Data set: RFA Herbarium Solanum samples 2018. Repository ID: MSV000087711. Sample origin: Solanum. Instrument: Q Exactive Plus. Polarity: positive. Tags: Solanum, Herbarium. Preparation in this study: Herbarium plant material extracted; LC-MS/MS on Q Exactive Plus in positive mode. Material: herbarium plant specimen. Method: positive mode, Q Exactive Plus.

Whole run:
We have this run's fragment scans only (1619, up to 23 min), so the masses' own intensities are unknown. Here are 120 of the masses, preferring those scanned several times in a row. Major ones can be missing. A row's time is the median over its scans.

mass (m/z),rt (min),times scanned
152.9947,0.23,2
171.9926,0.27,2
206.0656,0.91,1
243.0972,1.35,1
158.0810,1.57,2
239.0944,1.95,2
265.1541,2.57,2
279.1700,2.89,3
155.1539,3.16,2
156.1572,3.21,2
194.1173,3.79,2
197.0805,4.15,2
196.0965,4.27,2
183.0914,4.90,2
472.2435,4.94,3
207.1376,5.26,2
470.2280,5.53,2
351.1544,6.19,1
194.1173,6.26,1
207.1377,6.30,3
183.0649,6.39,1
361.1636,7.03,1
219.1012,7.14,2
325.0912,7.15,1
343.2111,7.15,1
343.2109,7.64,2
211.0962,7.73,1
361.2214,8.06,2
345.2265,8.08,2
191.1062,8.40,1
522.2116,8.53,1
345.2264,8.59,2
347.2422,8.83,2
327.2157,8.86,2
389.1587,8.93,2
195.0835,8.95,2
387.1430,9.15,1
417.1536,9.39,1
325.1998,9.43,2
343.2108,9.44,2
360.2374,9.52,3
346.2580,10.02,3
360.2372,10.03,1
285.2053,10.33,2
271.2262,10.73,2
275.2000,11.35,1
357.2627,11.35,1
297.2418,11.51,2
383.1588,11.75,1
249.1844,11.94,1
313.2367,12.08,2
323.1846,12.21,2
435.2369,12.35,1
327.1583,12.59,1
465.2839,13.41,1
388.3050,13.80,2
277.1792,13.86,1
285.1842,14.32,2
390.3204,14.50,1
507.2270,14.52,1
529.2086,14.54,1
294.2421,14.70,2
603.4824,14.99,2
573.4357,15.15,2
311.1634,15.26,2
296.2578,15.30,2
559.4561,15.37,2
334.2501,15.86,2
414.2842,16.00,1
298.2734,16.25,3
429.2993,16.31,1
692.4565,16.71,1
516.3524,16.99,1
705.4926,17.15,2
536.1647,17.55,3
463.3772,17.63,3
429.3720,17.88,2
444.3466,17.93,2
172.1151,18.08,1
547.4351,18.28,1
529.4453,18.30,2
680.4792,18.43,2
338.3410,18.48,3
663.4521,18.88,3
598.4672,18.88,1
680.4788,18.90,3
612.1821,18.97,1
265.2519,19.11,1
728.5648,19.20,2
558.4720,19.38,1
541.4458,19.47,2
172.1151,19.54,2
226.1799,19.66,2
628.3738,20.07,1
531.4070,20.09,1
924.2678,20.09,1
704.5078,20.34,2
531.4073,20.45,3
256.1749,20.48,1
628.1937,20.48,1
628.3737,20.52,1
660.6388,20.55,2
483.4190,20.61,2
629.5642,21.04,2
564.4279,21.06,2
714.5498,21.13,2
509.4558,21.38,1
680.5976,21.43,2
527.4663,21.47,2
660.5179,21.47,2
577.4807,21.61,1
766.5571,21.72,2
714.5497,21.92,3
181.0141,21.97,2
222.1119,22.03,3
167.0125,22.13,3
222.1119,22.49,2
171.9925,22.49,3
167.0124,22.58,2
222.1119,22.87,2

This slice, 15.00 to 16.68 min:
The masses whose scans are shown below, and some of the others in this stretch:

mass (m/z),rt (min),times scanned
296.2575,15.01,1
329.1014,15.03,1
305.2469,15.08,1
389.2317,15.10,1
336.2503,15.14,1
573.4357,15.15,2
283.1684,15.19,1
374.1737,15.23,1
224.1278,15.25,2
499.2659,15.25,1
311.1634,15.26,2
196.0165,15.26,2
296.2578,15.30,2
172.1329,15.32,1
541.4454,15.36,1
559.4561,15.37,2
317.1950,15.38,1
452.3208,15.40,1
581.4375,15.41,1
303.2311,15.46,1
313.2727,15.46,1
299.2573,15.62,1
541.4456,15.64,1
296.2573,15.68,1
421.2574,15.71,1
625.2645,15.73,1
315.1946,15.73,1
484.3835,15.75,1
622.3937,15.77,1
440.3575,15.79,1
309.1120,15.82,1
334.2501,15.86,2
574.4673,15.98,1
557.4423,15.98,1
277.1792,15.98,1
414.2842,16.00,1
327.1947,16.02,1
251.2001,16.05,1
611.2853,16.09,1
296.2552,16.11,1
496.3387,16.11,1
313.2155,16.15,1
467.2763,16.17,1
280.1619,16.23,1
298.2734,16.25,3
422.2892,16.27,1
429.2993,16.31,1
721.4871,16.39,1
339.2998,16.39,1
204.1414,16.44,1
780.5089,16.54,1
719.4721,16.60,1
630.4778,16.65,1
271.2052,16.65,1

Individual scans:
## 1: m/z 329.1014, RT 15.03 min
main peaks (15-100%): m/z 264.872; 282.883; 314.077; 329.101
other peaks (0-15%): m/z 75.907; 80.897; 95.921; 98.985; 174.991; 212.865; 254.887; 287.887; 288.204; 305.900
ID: Tentative composition C18H17O6+. The call may need more than this one scan.

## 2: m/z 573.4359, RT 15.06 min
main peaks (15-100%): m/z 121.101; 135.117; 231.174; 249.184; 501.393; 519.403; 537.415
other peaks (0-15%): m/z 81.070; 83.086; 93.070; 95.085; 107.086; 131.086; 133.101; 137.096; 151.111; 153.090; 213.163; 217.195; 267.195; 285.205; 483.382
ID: Formula candidates: C32H61O8+ 0.52; C33H57N4O4+ 0.23. The first would be C32H60O8 as [M+H]+. If C32H61O8+: fragment formulas: 537.415 C32H57O6+, 519.403 C32H55O5+, 501.393 C32H53O4+, 483.382 C32H51O3+, 285.205 C16H29O4+, 267.195 C16H27O3+, 249.184 C16H25O2+, 231.174 C16H23O+, 217.195 C16H25+, 213.163 C16H21+, 151.111 C10H15O+, 137.096 C9H13O+, 135.117 C10H15+, 133.101 C10H13+, 131.086 C10H11+, 121.101 C9H13+, 107.086 C8H11+, 95.085 C7H11+, 93.070 C7H9+, 83.086 C6H11+, 81.070 C6H9+. Precursor loses 2 H2O to 537.415.

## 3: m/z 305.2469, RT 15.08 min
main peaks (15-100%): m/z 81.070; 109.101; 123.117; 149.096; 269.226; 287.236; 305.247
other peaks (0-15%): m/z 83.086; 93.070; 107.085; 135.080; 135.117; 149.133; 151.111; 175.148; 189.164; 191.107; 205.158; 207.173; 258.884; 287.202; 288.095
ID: Likely formula C20H32O2 ([M+H]+, ion C20H33O2+). Estimated probability 0.70.
Peak formulas, by exact mass:
81.070 = C6H9+
83.086 = C6H11+
93.070 = C7H9+
107.085 = C8H11+
109.101 = C8H13+
123.117 = C9H15+
135.080 = C9H11O+
135.117 = C10H15+
149.096 = C10H13O+
149.133 = C11H17+
151.111 = C10H15O+
175.148 = C13H19+
189.164 = C14H21+
191.107 = C12H15O2+
205.158 = C14H21O+
269.226 = C20H29+ loss of 2 H2O
287.236 = C20H31O+ loss of H2O
305.247 = C20H33O2+ precursor

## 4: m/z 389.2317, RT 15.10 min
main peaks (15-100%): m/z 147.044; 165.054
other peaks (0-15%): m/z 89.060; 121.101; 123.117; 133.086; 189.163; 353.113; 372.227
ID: Tentative composition C23H33O5+. Estimated probability 0.63.
Peak formulas, by exact mass:
147.044 = C9H7O2+
165.054 = C9H9O3+

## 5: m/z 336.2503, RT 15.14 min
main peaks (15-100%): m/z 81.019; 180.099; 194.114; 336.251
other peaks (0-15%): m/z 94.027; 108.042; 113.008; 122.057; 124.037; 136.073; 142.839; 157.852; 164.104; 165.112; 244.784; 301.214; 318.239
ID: Likely formula C18H35NO3 ([M+Na]+, ion C18H35NNaO3+). Estimated probability 0.81.
Peak formulas, by exact mass:
94.027 = C3H5NNaO+
108.042 = C4H7NNaO+
122.057 = C5H9NNaO+
124.037 = C4H7NNaO2+
136.073 = C6H11NNaO+
164.104 = C8H15NNaO+
180.099 = C8H15NNaO2+
194.114 = C9H17NNaO2+
318.239 = C18H33NNaO2+ loss of H2O
336.251 = C18H35NNaO3+ precursor

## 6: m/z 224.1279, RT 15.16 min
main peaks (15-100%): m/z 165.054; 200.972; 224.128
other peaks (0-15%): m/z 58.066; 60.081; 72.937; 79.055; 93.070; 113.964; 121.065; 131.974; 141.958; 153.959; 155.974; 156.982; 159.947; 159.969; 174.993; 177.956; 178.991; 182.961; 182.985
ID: Tentative composition C12H18NO3+.

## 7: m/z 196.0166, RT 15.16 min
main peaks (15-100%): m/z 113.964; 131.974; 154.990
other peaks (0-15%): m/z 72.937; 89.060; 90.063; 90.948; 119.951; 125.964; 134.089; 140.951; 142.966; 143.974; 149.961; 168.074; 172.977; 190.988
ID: Likely inorganic or metal-containing ion. Estimated probability 0.80.

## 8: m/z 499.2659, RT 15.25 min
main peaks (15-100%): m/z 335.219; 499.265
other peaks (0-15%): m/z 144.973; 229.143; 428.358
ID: Composition C27H40NaO7+; not identified further. Estimated probability 0.93.
Peak formulas, by exact mass:
229.143 = C12H21O4+
335.219 = C18H32NaO4+
499.265 = C27H40NaO7+ precursor

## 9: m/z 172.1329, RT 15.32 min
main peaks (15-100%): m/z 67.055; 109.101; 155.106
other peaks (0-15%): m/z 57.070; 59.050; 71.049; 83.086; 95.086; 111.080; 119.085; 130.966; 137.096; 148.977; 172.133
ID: Likely formula C9H14O2 ([M+NH4]+, ion C9H18NO2+). Estimated probability 0.81.
Peak formulas, by exact mass:
67.055 = C5H7+
95.086 = C7H11+ loss of C2H7NO2
109.101 = C8H13+ loss of CH5NO2
119.085 = C9H11+ loss of 2 H2O + NH3
137.096 = C9H13O+ loss of H2O + NH3
155.106 = C9H15O2+ loss of NH3
172.133 = C9H18NO2+ precursor

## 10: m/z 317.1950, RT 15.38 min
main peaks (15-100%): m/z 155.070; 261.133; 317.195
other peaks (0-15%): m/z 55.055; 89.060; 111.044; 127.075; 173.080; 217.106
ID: Tentative composition C16H29O6+. Estimated probability 0.81.
Peak formulas, by exact mass:
89.060 = C4H9O2+
111.044 = C6H7O2+
155.070 = C8H11O3+
173.080 = C8H13O4+
261.133 = C12H21O6+ loss of C4H8
317.195 = C16H29O6+ precursor

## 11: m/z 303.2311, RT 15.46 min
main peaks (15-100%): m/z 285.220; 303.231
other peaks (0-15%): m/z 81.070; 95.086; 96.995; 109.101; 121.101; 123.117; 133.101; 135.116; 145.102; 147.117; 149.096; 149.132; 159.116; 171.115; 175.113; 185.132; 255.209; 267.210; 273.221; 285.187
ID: Composition C20H31O2+; not identified further. Estimated probability 1.00.
Peak formulas, by exact mass:
81.070 = C6H9+
95.086 = C7H11+
109.101 = C8H13+
121.101 = C9H13+
123.117 = C9H15+
133.101 = C10H13+
135.116 = C10H15+
145.102 = C11H13+
147.117 = C11H15+
149.096 = C10H13O+
149.132 = C11H17+
159.116 = C12H15+
185.132 = C14H17+
267.210 = C20H27+ loss of 2 H2O
273.221 = C19H29O+ loss of CH2O
285.220 = C20H29O+ loss of H2O
303.231 = C20H31O2+ precursor

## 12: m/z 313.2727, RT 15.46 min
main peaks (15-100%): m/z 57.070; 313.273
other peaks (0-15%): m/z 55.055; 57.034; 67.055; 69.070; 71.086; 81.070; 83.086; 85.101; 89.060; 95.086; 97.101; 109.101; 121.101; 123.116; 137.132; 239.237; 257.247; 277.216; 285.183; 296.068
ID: [M+H-H2O]+ of MG 16:0, C19H38O4. Estimated probability 0.91.
Peak formulas, by exact mass:
55.055 = C4H7+
57.034 = C3H5O+
57.070 = C4H9+
67.055 = C5H7+
69.070 = C5H9+
71.086 = C5H11+
81.070 = C6H9+
83.086 = C6H11+
85.101 = C6H13+
95.086 = C7H11+
97.101 = C7H13+
109.101 = C8H13+
121.101 = C9H13+
123.116 = C9H15+
137.132 = C10H17+
239.237 = C16H31O+ loss of C3H6O2
257.247 = C16H33O2+ loss of C3H4O
313.273 = C19H37O3+ precursor

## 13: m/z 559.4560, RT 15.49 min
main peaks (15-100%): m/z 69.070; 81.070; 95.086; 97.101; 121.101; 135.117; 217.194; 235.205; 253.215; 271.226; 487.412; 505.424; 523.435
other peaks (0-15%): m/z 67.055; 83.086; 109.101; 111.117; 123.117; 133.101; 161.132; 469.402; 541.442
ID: Likely formula C32H62O7 ([M+H]+, ion C32H63O7+). Estimated probability 0.97. Class: Fatty Acyls.
Ranked candidates for C32H62O7 [M+H]+:
O=C(O)CCCCCCCCC(O)CCCCCCOC(=O)CCCCCCCCC(O)CCCCCCO (10%)
O=C(O)CCCCCCCCC(CCCCCCO)OC(=O)CCCCCCCCC(O)CCCCCCO (6%)
not listed (84%)
Peak formulas, by exact mass:
67.055 = C5H7+
69.070 = C5H9+
81.070 = C6H9+
83.086 = C6H11+
95.086 = C7H11+
97.101 = C7H13+
109.101 = C8H13+
111.117 = C8H15+
121.101 = C9H13+
123.117 = C9H15+
133.101 = C10H13+
135.117 = C10H15+
161.132 = C12H17+
217.194 = C16H25+
235.205 = C16H27O+
253.215 = C16H29O2+
271.226 = C16H31O3+
505.424 = C32H57O4+ loss of 3 H2O
523.435 = C32H59O5+ loss of 2 H2O

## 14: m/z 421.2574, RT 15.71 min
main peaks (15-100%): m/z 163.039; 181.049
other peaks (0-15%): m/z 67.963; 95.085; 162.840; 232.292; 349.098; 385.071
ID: Tentative composition C24H37O6+. Estimated probability 0.86.
Peak formulas, by exact mass:
163.039 = C9H7O3+
181.049 = C9H9O4+

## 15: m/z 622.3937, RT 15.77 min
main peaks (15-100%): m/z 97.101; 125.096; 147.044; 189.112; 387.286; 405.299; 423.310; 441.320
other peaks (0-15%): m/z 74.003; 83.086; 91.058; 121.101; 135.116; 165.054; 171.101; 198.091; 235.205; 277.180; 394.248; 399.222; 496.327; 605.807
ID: Formula candidates: C34H56NO9+ 0.73. If C34H56NO9+: peaks explained: 496.327 C27H46NO7+, 441.320 C25H45O6+, 423.310 C25H43O5+, 405.299 C25H41O4+, 277.180 C17H25O3+, 235.205 C16H27O+, 198.091 C13H12NO+, 189.112 C9H17O4+, 171.101 C9H15O3+, 165.054 C9H9O3+, 147.044 C9H7O2+, 135.116 C10H15+, 125.096 C8H13O+, 121.101 C9H13+, 97.101 C7H13+, 83.086 C6H11+.

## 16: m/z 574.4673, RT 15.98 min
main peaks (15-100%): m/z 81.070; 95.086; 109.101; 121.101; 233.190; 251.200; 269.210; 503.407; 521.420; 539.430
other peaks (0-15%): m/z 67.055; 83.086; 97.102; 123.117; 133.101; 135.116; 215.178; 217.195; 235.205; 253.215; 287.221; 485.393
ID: Tentative composition C32H64NO7+. Estimated probability 0.55.
Peak formulas, by exact mass:
67.055 = C5H7+
81.070 = C6H9+
83.086 = C6H11+
95.086 = C7H11+
97.102 = C7H13+
109.101 = C8H13+
121.101 = C9H13+
123.117 = C9H15+
133.101 = C10H13+
135.116 = C10H15+
215.178 = C16H23+
217.195 = C16H25+
233.190 = C16H25O+
235.205 = C16H27O+
251.200 = C16H27O2+
253.215 = C16H29O2+
269.210 = C16H29O3+
287.221 = C16H31O4+
521.420 = C32H57O5+ loss of 2 H2O + NH3
539.430 = C32H59O6+ loss of H2O + NH3

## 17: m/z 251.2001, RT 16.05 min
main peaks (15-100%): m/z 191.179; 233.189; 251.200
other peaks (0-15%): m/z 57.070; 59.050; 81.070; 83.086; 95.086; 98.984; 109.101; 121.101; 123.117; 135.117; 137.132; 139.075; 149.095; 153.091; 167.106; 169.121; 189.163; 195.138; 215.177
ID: [M+H]+ of C16H26O2; best candidate, uncertain: Sclareolide, CC1(C)CCCC2(C)C1CCC1(C)OC(=O)CC12. Estimated probability 0.64. Class: Naphthofurans.
Ranked candidates for C16H26O2 [M+H]+:
Sclareolide, CC1(C)CCCC2(C)C1CCC1(C)OC(=O)CC12 (64%)
CC1CCC2C(C)(C)CCCC23OC(=O)CC13C (7%)
CC1CC2C(C)(C)CCCC2(C)C2CC(=O)OC12 (6%)
CC1CCC2C(C)(C)CCCC23CC(=O)OC13C (5%)
CC1CCCC2(C)C1CCC(C)C21CCC(=O)O1 (3%)
not listed (15%)
Peak formulas, by exact mass:
59.050 = C3H7O+
81.070 = C6H9+
95.086 = C7H11+
109.101 = C8H13+
121.101 = C9H13+
123.117 = C9H15+
137.132 = C10H17+
153.091 = C9H13O2+ loss of C7H14
191.179 = C14H23+ loss of C2H4O2
233.189 = C16H25O+ loss of H2O
251.200 = C16H27O2+ precursor

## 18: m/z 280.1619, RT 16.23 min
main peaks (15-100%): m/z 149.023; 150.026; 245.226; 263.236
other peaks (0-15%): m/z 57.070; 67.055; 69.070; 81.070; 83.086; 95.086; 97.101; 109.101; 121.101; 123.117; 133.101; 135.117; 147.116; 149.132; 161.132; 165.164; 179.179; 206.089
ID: By mass alone: 123.117 C9H15+, 109.101 C8H13+, 97.101 C7H13+, 95.086 C7H11+, 83.086 C6H11+, 81.070 C6H9+.

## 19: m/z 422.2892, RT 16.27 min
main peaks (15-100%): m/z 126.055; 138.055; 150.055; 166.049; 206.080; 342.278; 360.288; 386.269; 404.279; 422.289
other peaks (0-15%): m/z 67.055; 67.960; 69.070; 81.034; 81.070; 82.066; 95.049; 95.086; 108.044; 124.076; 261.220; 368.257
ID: Composition C24H40NO5+; not identified further. Estimated probability 0.99.
Peak formulas, by exact mass:
67.055 = C5H7+
69.070 = C5H9+
81.034 = C5H5O+
81.070 = C6H9+
82.066 = C5H8N+
95.049 = C6H7O+
95.086 = C7H11+
108.044 = C6H6NO+
124.076 = C7H10NO+
126.055 = C6H8NO2+
138.055 = C7H8NO2+
150.055 = C8H8NO2+
166.049 = C8H8NO3+
206.080 = C11H12NO3+
261.220 = C18H29O+
342.278 = C23H36NO+ loss of CH4O4
360.288 = C23H38NO2+ loss of CH2O3
368.257 = C24H34NO2+ loss of 3 H2O
386.269 = C24H36NO3+ loss of 2 H2O
404.279 = C24H38NO4+ loss of H2O
422.289 = C24H40NO5+ precursor

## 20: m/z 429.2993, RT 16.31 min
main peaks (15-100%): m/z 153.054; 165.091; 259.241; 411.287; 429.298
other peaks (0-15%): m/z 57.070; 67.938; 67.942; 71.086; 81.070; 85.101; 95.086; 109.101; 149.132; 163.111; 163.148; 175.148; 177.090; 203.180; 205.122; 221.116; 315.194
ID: Likely formula C27H40O4 ([M+H]+, ion C27H41O4+). Estimated probability 0.89.
Ranked candidates for C27H40O4 [M+H]+:
Pycnophorin, CC(C)=CCCC1C(=O)CCC2CC(C)(CCc3c(O)c(C)c(C)oc3=O)CCC21C (15%)
Cc1oc(=O)c2c(c1C)OC1(C)CCC3C(C)(CCC4C(C)(C)C(O)CCC43C)C1C2 (11%)
Metarhizin C, C=C1CCC2C(C)(CCC=C(C)C)C(O)CCC2(C)C1Cc1c(O)c(C)c(C)oc1=O (8%)
not listed (66%)
Peak formulas, by exact mass:
57.070 = C4H9+
95.086 = C7H11+
109.101 = C8H13+
153.054 = C8H9O3+
163.111 = C11H15O+
163.148 = C12H19+
165.091 = C10H13O2+
221.116 = C13H17O3+
259.241 = C19H31+
429.298 = C27H41O4+ precursor

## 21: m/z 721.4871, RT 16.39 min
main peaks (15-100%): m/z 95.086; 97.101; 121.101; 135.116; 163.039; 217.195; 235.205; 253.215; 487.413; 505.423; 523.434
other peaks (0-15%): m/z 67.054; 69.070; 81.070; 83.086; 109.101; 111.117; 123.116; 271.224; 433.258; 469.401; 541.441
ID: Likely formula C41H68O10 ([M+H]+, ion C41H69O10+). Estimated probability 0.93.
Peak formulas, by exact mass:
67.054 = C5H7+
69.070 = C5H9+
81.070 = C6H9+
83.086 = C6H11+
95.086 = C7H11+
97.101 = C7H13+
109.101 = C8H13+
111.117 = C8H15+
121.101 = C9H13+
123.116 = C9H15+
135.116 = C10H15+
163.039 = C9H7O3+
217.195 = C16H25+
235.205 = C16H27O+
253.215 = C16H29O2+
433.258 = C25H37O6+
487.413 = C32H55O3+
505.423 = C32H57O4+
523.434 = C32H59O5+
541.441 = C39H57O+

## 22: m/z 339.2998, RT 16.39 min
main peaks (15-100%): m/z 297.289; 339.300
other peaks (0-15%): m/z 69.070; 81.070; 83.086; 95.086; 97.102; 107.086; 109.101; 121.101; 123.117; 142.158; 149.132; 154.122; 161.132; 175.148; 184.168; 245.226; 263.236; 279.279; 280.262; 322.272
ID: Composition C20H39N2O2+; not identified further. Estimated probability 0.93.
Peak formulas, by exact mass:
69.070 = C5H9+
81.070 = C6H9+
83.086 = C6H11+
95.086 = C7H11+
97.102 = C7H13+
107.086 = C8H11+
109.101 = C8H13+
121.101 = C9H13+
123.117 = C9H15+
142.158 = C9H20N+
149.132 = C11H17+
154.122 = C9H16NO+
161.132 = C12H17+
175.148 = C13H19+
184.168 = C11H22NO+
245.226 = C18H29+
263.236 = C18H31O+ loss of C2H8N2O
279.279 = C18H35N2+ loss of C2H4O2
297.289 = C18H37N2O+ loss of C2H2O
339.300 = C20H39N2O2+ precursor

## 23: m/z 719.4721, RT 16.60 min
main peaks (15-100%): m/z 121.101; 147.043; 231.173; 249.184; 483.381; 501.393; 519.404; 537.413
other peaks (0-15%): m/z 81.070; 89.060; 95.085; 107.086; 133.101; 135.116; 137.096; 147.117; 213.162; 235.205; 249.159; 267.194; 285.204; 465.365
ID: By mass alone: 147.117 C11H15+, 137.096 C9H13O+, 135.116 C10H15+, 133.101 C10H13+, 121.101 C9H13+, 107.086 C8H11+, 95.085 C7H11+, 89.060 C4H9O2+, 81.070 C6H9+.

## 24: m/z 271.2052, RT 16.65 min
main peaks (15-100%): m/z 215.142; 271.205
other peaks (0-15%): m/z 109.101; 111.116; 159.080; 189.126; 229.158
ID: Composition C19H27O+; not identified further. Estimated probability 1.00.
Peak formulas, by exact mass:
109.101 = C8H13+
159.080 = C11H11O+
215.142 = C15H19O+ loss of C4H8
229.158 = C16H21O+ loss of C3H6
271.205 = C19H27O+ precursor

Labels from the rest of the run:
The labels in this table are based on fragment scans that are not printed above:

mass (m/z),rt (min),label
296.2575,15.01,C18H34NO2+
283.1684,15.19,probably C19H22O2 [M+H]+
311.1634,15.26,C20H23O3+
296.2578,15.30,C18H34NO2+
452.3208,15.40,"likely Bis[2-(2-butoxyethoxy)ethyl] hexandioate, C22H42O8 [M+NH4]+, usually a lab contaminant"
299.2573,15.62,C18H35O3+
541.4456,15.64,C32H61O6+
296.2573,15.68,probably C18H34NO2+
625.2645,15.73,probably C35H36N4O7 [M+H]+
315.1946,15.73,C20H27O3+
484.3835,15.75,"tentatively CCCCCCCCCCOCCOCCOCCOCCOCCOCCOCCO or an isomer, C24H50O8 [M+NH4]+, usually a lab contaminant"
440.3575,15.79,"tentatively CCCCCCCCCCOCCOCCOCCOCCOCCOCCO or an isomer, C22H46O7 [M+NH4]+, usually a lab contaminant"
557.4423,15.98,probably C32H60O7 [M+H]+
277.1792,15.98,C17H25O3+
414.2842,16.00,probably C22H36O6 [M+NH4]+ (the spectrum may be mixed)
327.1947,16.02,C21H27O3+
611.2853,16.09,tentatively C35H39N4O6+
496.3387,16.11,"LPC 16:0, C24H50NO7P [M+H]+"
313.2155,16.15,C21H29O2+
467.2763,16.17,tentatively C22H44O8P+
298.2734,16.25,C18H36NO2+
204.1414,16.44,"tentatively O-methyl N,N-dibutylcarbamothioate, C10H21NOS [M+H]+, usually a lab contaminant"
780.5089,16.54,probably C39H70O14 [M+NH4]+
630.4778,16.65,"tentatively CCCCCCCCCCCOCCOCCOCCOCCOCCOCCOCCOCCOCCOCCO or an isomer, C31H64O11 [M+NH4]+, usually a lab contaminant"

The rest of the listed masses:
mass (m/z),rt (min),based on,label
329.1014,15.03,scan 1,tentatively C18H17O6+
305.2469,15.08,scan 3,probably C20H32O2 [M+H]+
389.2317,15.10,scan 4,tentatively C23H33O5+
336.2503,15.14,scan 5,probably C18H35NO3 [M+Na]+
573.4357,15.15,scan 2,no label
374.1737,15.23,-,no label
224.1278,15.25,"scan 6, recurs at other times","tentatively C12H18NO3+ (perhaps background, or a peak's tail)"
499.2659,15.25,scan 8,C27H40NaO7+
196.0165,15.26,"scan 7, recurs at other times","probably an inorganic or metal-containing ion (perhaps background, or a peak's tail)"
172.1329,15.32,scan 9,probably C9H14O2 [M+NH4]+
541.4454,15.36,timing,probably [M+H-H2O]+ of the molecule that gives 559.4561 (C32H62O7)
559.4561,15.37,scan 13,probably C32H62O7 [M+H]+
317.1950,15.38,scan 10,tentatively C16H29O6+
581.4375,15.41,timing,probably [M+Na]+ of the molecule that gives 559.4561 (C32H62O7)
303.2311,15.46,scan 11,C20H31O2+
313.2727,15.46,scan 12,"MG 16:0, C19H38O4 [M+H-H2O]+"
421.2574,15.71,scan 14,tentatively C24H37O6+
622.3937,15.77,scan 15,no label
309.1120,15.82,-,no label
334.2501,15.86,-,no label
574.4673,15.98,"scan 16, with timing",probably [M+NH4]+ of the molecule that gives 557.4423 (C32H60O7)
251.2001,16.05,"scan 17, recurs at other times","tentatively Sclareolide, C16H26O2 [M+H]+ (perhaps background, or a peak's tail)"
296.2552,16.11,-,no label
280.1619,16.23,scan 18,no label
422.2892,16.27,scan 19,C24H40NO5+
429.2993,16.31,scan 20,probably C27H40O4 [M+H]+
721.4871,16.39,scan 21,probably C41H68O10 [M+H]+
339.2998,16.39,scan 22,C20H39N2O2+
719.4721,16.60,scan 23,no label
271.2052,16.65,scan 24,C19H27O+

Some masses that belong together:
- At 15.37 min, 3 masses probably come from one molecule, C32H62O7: 559.4561 [M+H]+, 581.4375 [M+Na]+ and 541.4454 [M+H-H2O]+.
- At 15.98 min, 2 masses probably come from one molecule, C32H60O7: 557.4423 [M+H]+ and 574.4673 [M+NH4]+.